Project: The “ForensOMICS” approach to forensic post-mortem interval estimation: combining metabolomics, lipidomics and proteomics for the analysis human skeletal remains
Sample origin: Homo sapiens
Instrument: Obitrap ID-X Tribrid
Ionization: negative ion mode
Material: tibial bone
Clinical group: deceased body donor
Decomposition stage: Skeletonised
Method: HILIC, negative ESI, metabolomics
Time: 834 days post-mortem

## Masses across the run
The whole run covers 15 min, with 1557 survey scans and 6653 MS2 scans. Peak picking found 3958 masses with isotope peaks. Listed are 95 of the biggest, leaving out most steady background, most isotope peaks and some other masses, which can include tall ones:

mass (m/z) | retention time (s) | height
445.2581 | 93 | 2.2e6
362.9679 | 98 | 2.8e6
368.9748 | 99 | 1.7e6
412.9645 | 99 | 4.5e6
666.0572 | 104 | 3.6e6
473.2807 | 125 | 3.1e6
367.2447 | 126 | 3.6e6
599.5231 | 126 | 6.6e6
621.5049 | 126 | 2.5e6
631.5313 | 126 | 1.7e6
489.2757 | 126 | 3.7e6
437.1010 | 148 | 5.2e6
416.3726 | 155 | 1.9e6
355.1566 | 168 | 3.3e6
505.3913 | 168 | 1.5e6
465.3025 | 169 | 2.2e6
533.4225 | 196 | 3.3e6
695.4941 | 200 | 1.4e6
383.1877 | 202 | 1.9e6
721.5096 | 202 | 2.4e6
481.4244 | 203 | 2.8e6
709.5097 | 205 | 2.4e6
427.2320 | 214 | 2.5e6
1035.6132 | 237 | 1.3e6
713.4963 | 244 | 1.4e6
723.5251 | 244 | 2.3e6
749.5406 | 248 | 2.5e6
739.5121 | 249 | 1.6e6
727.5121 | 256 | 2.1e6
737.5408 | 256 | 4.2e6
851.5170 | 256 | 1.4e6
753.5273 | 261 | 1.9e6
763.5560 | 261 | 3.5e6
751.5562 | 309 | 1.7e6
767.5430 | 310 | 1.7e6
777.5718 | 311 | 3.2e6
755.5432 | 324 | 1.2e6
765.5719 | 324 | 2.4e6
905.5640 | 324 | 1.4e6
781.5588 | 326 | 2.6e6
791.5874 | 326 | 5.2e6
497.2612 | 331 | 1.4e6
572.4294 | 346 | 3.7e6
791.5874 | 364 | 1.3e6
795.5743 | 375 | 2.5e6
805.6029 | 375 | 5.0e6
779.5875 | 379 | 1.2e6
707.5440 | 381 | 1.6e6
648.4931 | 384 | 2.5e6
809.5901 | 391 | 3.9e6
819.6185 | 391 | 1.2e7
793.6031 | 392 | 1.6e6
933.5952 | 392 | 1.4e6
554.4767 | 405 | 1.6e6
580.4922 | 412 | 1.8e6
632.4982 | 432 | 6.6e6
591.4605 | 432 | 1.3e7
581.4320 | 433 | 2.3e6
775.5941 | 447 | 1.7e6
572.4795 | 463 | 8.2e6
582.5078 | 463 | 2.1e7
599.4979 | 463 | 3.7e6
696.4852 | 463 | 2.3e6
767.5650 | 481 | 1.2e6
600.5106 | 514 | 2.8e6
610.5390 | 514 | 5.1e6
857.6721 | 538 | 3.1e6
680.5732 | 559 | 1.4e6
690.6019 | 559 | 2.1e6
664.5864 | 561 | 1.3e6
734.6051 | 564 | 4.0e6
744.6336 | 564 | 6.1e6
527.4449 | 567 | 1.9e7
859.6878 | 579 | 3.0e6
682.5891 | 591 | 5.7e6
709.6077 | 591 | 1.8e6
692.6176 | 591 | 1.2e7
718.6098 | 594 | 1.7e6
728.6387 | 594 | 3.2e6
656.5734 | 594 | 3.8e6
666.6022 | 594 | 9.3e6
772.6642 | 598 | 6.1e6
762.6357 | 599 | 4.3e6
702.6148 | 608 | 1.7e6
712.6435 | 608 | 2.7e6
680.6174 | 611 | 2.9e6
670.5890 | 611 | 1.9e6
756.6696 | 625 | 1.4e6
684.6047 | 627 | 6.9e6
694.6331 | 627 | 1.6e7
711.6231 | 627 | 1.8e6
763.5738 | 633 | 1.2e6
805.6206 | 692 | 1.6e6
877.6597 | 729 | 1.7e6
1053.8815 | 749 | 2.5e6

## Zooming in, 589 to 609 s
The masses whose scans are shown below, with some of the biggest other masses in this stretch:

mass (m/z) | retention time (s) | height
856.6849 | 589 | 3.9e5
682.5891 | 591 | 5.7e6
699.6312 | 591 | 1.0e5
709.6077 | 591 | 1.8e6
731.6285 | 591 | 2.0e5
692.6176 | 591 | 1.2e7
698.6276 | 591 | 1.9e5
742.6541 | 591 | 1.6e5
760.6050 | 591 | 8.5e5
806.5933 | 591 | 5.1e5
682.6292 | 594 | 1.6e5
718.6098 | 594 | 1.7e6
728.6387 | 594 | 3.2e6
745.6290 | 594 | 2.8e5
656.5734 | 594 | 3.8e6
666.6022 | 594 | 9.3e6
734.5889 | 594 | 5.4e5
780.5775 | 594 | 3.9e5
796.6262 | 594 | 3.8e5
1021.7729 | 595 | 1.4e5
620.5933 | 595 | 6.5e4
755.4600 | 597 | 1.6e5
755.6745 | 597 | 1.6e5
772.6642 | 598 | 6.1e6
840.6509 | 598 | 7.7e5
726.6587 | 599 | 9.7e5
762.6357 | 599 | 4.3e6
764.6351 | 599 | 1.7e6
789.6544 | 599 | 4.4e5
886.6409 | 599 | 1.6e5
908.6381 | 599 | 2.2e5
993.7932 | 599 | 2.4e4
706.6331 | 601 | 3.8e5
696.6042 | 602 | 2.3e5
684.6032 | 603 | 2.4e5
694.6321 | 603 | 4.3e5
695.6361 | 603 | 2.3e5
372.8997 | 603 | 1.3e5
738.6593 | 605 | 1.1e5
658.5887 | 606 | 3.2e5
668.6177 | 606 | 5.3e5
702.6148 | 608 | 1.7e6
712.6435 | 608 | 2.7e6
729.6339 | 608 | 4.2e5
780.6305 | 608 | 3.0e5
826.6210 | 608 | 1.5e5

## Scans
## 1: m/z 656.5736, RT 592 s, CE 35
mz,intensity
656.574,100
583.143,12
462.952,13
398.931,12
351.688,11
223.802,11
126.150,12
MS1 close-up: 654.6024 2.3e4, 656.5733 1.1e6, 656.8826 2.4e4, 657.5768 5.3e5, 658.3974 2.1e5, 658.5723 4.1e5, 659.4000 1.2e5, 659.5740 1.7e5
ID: Likely inorganic or metal-containing ion.

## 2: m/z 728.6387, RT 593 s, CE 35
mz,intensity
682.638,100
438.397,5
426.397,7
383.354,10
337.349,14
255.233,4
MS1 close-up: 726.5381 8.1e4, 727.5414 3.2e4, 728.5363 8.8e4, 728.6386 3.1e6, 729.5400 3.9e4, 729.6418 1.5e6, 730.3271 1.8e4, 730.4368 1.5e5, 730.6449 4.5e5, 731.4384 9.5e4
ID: Ion formula C43H86NO7-; adduct and structure open. Likely class: Sphingolipids.
Assigned peaks:
m/z 682.638 C42H84NO5- (loss of CH2O2)
m/z 438.397 C27H52NO3-
m/z 426.397 C26H52NO3-
m/z 337.349 C23H45O-
m/z 255.233 C16H31O2-

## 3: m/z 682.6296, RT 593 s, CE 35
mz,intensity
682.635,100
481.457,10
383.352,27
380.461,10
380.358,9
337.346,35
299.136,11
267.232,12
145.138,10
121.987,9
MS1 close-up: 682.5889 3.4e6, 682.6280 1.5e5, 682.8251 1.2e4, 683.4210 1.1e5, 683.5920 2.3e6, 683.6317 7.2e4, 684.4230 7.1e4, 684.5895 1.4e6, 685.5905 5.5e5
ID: Ion formula C42H84NO5-; adduct and structure open. Likely class: Sphingolipids. This scan alone may not settle the call. The spectrum may be mixed.
Assigned peaks:
m/z 682.635 precursor
m/z 481.457 C31H61O3-
m/z 383.352 C24H47O3-
m/z 337.346 C23H45O-
m/z 267.232 C17H31O2-

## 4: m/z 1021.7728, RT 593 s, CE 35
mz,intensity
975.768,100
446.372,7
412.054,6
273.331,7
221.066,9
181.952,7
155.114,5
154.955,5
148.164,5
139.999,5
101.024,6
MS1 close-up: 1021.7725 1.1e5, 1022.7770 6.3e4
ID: Best ion formula, uncertain: C56H109O15-.
Assigned peaks:
m/z 975.768 C55H107O13- (loss of CH2O2)
m/z 221.066 C8H13O7-
m/z 101.024 C4H5O3-

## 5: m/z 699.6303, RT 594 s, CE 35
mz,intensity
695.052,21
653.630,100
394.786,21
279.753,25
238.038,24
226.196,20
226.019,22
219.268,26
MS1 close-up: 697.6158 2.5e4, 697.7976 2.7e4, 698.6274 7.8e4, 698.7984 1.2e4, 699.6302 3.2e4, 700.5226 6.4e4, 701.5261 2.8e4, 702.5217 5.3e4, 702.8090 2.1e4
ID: Best ion formula, uncertain: C42H84NO6-. The selected precursor is its M+1 isotope peak.

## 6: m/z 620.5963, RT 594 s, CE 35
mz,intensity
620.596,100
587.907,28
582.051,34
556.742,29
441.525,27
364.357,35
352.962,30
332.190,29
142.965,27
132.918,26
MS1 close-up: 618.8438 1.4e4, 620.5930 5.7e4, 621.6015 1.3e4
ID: Ion formula C40H78NO3-; adduct and structure open. This scan alone may not settle the call. Some main peaks are unassigned, so the spectrum may be mixed.

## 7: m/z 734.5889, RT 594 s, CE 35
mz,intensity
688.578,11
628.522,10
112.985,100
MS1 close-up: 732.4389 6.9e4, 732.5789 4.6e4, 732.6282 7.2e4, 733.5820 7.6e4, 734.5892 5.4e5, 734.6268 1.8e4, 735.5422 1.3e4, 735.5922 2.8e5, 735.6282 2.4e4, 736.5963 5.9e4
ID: Best ion formula, uncertain: C42H81NNaO7-. Another ion of the same compound would help confirm this.
Assigned peaks:
m/z 688.578 C41H79NNaO5- (loss of CH2O2)
m/z 628.522 C38H71NNaO4-
m/z 112.985 C2H2NaO4-

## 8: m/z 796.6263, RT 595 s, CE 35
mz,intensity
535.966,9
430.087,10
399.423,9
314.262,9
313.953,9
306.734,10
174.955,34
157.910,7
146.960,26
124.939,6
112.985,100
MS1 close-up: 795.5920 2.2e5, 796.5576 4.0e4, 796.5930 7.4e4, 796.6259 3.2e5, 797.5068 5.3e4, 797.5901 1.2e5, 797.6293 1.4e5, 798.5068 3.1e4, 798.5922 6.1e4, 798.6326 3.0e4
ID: Appears at about the same time as scan 2, and the two masses fit one molecule, C42H85NO5, as [M+HCOO]- there and [M+HCOO+HCOONa]- here. That would make the ion C44H87NNaO9-.
Assigned peaks:
m/z 399.423 C26H55O2-
m/z 112.985 C2H2NaO4-

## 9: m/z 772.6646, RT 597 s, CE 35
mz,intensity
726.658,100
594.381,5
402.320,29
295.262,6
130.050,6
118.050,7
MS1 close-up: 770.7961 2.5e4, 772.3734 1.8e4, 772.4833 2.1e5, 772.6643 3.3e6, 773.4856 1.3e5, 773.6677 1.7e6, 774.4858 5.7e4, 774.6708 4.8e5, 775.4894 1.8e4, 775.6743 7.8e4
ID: Best ion formula, uncertain: C45H90NO8-. Likely class: Sphingolipids.
Assigned peaks:
m/z 726.658 C44H88NO6- (loss of CH2O2)
m/z 402.320 C22H44NO5-
m/z 295.262 C19H35O2-
m/z 130.050 C5H8NO3-
m/z 118.050 C4H8NO3-

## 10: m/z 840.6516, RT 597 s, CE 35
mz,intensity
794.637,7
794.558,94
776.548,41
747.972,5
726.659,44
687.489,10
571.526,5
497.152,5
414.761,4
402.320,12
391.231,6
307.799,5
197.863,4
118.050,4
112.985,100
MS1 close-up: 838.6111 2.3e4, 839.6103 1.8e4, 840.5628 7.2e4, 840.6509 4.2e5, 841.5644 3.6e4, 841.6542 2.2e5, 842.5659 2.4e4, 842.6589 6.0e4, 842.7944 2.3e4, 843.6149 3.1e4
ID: Comes out with scan 9, and the two masses fit one molecule, C44H89NO6, as [M+HCOO]- there and [M+HCOO+HCOONa]- here. The ion is then C46H91NNaO10-.
Assigned peaks:
m/z 726.659 C44H88NO6-
m/z 571.526 C35H71O5-
m/z 402.320 C22H44NO5-
m/z 118.050 C4H8NO3-
m/z 112.985 C2H2NaO4-

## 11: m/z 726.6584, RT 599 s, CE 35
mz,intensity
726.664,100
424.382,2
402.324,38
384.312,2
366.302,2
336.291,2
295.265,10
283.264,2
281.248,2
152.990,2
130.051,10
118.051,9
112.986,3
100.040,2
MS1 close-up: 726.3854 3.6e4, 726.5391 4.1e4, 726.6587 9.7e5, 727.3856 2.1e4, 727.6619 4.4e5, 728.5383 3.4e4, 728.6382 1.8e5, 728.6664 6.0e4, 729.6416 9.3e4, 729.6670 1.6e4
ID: Appears at about the same time as scan 9, and the two masses fit one molecule, C44H89NO6, as [M+HCOO]- there and [M-H]- here. That would make the ion C44H88NO6-.
Assigned peaks:
m/z 726.664 precursor
m/z 424.382 C26H50NO3-
m/z 402.324 C22H44NO5-
m/z 384.312 C22H42NO4-
m/z 366.302 C22H40NO3-
m/z 336.291 C21H38NO2-
m/z 295.265 C19H35O2-
m/z 283.264 C18H35O2-
m/z 281.248 C18H33O2-
m/z 130.051 C5H8NO3-
m/z 118.051 C4H8NO3-
m/z 100.040 C4H6NO2-

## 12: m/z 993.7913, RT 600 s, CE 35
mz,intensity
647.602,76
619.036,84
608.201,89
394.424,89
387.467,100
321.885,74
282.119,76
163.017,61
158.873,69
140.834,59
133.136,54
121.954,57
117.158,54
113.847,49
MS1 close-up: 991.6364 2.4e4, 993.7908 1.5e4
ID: Best ion formula, uncertain: C66H105O6-. This scan alone may not settle the call. Some main peaks are unassigned, so the spectrum may be mixed.

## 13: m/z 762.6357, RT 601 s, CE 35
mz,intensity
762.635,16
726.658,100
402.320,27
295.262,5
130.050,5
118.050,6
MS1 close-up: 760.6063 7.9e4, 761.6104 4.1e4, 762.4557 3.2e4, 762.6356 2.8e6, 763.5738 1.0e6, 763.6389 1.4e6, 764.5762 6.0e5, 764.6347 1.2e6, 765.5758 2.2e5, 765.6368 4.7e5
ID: Appears at about the same time as scan 9, and together they fit one molecule, C44H89NO6, as [M+HCOO]- there and [M+Cl]- here. A weak lead: Cer 44:0;O5, C44H89NO6, [M+Cl]-.
Assigned peaks:
m/z 762.635 precursor
m/z 726.658 C44H88NO6- (loss of HCl)
m/z 402.320 C22H44NO5-
m/z 295.262 C19H35O2-
m/z 130.050 C5H8NO3-
m/z 118.050 C4H8NO3-

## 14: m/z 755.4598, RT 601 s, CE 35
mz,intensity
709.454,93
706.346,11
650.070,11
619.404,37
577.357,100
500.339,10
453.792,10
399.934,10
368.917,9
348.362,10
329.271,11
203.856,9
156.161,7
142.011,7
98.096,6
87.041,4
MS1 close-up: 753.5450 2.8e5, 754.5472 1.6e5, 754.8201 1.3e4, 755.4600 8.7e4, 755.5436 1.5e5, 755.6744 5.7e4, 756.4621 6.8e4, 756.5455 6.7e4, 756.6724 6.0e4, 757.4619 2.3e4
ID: Precursor loses CH2O2 to 709.454. The spectrum may be mixed.

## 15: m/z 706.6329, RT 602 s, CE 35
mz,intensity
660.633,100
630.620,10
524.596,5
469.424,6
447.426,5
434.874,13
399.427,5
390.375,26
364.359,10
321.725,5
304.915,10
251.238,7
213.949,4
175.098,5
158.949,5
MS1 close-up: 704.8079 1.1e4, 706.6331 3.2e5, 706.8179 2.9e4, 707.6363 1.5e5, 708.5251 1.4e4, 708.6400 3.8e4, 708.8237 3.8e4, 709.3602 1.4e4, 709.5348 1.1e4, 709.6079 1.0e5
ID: A weak lead: Cer 43:2;O2, C43H83NO3, [M+HCOO]-.
Assigned peaks:
m/z 660.633 C43H82NO3- (loss of CH2O2)
m/z 630.620 C42H80NO2- (loss of C2H4O3)
m/z 469.424 C29H57O4-
m/z 390.375 C26H48NO-
m/z 364.359 C24H46NO-
m/z 251.238 C17H31O-
m/z 175.098 C8H15O4-

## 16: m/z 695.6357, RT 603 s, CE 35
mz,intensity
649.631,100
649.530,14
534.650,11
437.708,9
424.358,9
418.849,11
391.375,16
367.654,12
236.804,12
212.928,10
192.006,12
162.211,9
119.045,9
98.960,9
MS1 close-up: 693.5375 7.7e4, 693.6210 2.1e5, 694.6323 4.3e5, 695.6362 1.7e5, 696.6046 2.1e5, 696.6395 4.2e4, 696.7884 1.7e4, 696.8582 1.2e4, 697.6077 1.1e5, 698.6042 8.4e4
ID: Likely inorganic or metal-containing ion.

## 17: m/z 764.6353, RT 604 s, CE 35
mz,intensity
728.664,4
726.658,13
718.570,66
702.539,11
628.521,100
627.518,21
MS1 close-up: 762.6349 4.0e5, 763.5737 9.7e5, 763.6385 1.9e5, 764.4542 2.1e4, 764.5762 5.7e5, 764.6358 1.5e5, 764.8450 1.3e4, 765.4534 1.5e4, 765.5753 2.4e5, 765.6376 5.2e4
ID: Best ion formula, uncertain: C44H87NNaO7-. Another ion of the same compound would help confirm this. The spectrum may be mixed.

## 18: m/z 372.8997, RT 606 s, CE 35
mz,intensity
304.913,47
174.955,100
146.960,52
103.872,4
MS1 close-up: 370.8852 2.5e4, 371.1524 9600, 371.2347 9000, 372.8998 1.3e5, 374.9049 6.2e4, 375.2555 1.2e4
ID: Likely inorganic or metal-containing ion.

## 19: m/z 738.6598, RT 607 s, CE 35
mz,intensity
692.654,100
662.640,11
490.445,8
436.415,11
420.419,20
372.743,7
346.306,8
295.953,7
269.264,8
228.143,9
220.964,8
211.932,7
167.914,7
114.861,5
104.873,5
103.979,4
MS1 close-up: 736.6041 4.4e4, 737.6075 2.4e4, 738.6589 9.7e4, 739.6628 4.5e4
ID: Ion formula C45H88NO6-; adduct and structure open. Likely class: Sphingolipids.
Assigned peaks:
m/z 692.654 C44H86NO4- (loss of CH2O2)
m/z 662.640 C43H84NO3- (loss of C2H4O3)
m/z 490.445 C28H60NO5-
m/z 436.415 C28H54NO2-
m/z 420.419 C28H54NO-

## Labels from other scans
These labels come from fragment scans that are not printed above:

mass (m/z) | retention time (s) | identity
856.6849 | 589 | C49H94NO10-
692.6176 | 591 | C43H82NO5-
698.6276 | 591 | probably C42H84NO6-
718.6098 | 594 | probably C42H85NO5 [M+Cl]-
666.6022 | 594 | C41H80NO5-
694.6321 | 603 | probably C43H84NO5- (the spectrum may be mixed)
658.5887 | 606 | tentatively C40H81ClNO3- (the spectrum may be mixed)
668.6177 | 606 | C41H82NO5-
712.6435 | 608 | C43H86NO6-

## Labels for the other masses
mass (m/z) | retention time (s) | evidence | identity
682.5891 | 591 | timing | probably [M+Cl]- of the molecule that gives 692.6176 (C42H81NO3)
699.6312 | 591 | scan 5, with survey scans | probably an isotope peak of 698.6276
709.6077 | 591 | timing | probably [M+NO3]- of the molecule that gives 692.6176 (C42H81NO3)
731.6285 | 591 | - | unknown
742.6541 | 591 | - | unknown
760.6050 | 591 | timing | probably [M+HCOO+HCOONa]- of the molecule that gives 692.6176 (C42H81NO3)
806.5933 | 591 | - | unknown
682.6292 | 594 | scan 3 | probably C42H84NO5- (the spectrum may be mixed)
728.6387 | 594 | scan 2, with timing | probably [M+HCOO]- of the molecule that gives 718.6098 (C42H85NO5)
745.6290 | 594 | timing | probably [M+NO3]- of the molecule that gives 718.6098 (C42H85NO5)
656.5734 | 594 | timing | probably [M+Cl]- of the molecule that gives 666.6022 (C40H79NO3)
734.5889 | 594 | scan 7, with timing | probably [M+HCOO+HCOONa]- of the molecule that gives 666.6022 (C40H79NO3)
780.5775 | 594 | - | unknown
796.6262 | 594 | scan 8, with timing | tentatively C44H87NNaO9-, though it may just be [M+CF3COO]- of the molecule that gives 718.6098 (C42H85NO5)
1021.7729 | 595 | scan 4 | tentatively C56H109O15-
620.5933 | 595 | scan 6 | probably C40H78NO3- (the spectrum may be mixed)
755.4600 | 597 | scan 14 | unknown
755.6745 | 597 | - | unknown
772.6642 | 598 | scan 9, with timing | probably [M+HCOO]- of the molecule that gives 762.6357 (tentatively Cer 44:0;O5)
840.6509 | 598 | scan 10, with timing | tentatively C46H91NNaO10-, though it may just be [M+CF3COO]- of the molecule that gives 762.6357 (tentatively Cer 44:0;O5)
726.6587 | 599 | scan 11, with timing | probably [M-H]- of the molecule that gives 762.6357 (tentatively Cer 44:0;O5)
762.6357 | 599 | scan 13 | tentatively Cer 44:0;O5, C44H89NO6 [M+Cl]-
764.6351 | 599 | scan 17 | tentatively C44H87NNaO7- (the spectrum may be mixed)
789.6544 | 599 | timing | probably [M+NO3]- of the molecule that gives 762.6357 (tentatively Cer 44:0;O5)
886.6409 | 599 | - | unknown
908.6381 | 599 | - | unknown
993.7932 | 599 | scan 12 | tentatively C66H105O6- (the spectrum may be mixed)
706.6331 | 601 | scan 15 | tentatively Cer 43:2;O2, C43H83NO3 [M+HCOO]-
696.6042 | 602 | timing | probably [M+Cl]- of the molecule that gives 706.6331 (tentatively Cer 43:2;O2)
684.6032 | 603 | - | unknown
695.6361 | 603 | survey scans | probably an isotope peak of 694.6321
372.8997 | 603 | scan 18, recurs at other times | probably an inorganic or metal-containing ion (perhaps background, or a peak's tail)
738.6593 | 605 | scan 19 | C45H88NO6-
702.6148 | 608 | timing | probably [M+Cl]- of the molecule that gives 712.6435 (C42H85NO4)
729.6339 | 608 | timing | probably [M+NO3]- of the molecule that gives 712.6435 (C42H85NO4)
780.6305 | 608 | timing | probably [M+HCOO+HCOONa]- of the molecule that gives 712.6435 (C42H85NO4)
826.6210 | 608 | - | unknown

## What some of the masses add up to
- At 591 s, 4 masses probably come from one molecule, C42H81NO3: 692.6176 [M+HCOO]-, 682.5891 [M+Cl]-, 709.6077 [M+NO3]- and 760.6050 [M+HCOO+HCOONa]-.
- At 594 s, 3 masses probably come from one molecule, C42H85NO5: 718.6098 [M+Cl]-, 728.6387 [M+HCOO]- and 745.6290 [M+NO3]-.
- At 594 s, 3 masses probably come from one molecule, C40H79NO3: 666.6022 [M+HCOO]-, 656.5734 [M+Cl]- and 734.5889 [M+HCOO+HCOONa]-.
- At 599 s, 4 masses probably come from one molecule, tentatively Cer 44:0;O5 (C44H89NO6): 762.6357 [M+Cl]-, 726.6587 [M-H]-, 772.6642 [M+HCOO]- and 789.6544 [M+NO3]-.
- At 601 s, 2 masses probably come from one molecule, tentatively Cer 43:2;O2 (C43H83NO3): 706.6331 [M+HCOO]- and 696.6042 [M+Cl]-.
- At 608 s, 4 masses probably come from one molecule, C42H85NO4: 712.6435 [M+HCOO]-, 702.6148 [M+Cl]-, 729.6339 [M+NO3]- and 780.6305 [M+HCOO+HCOONa]-.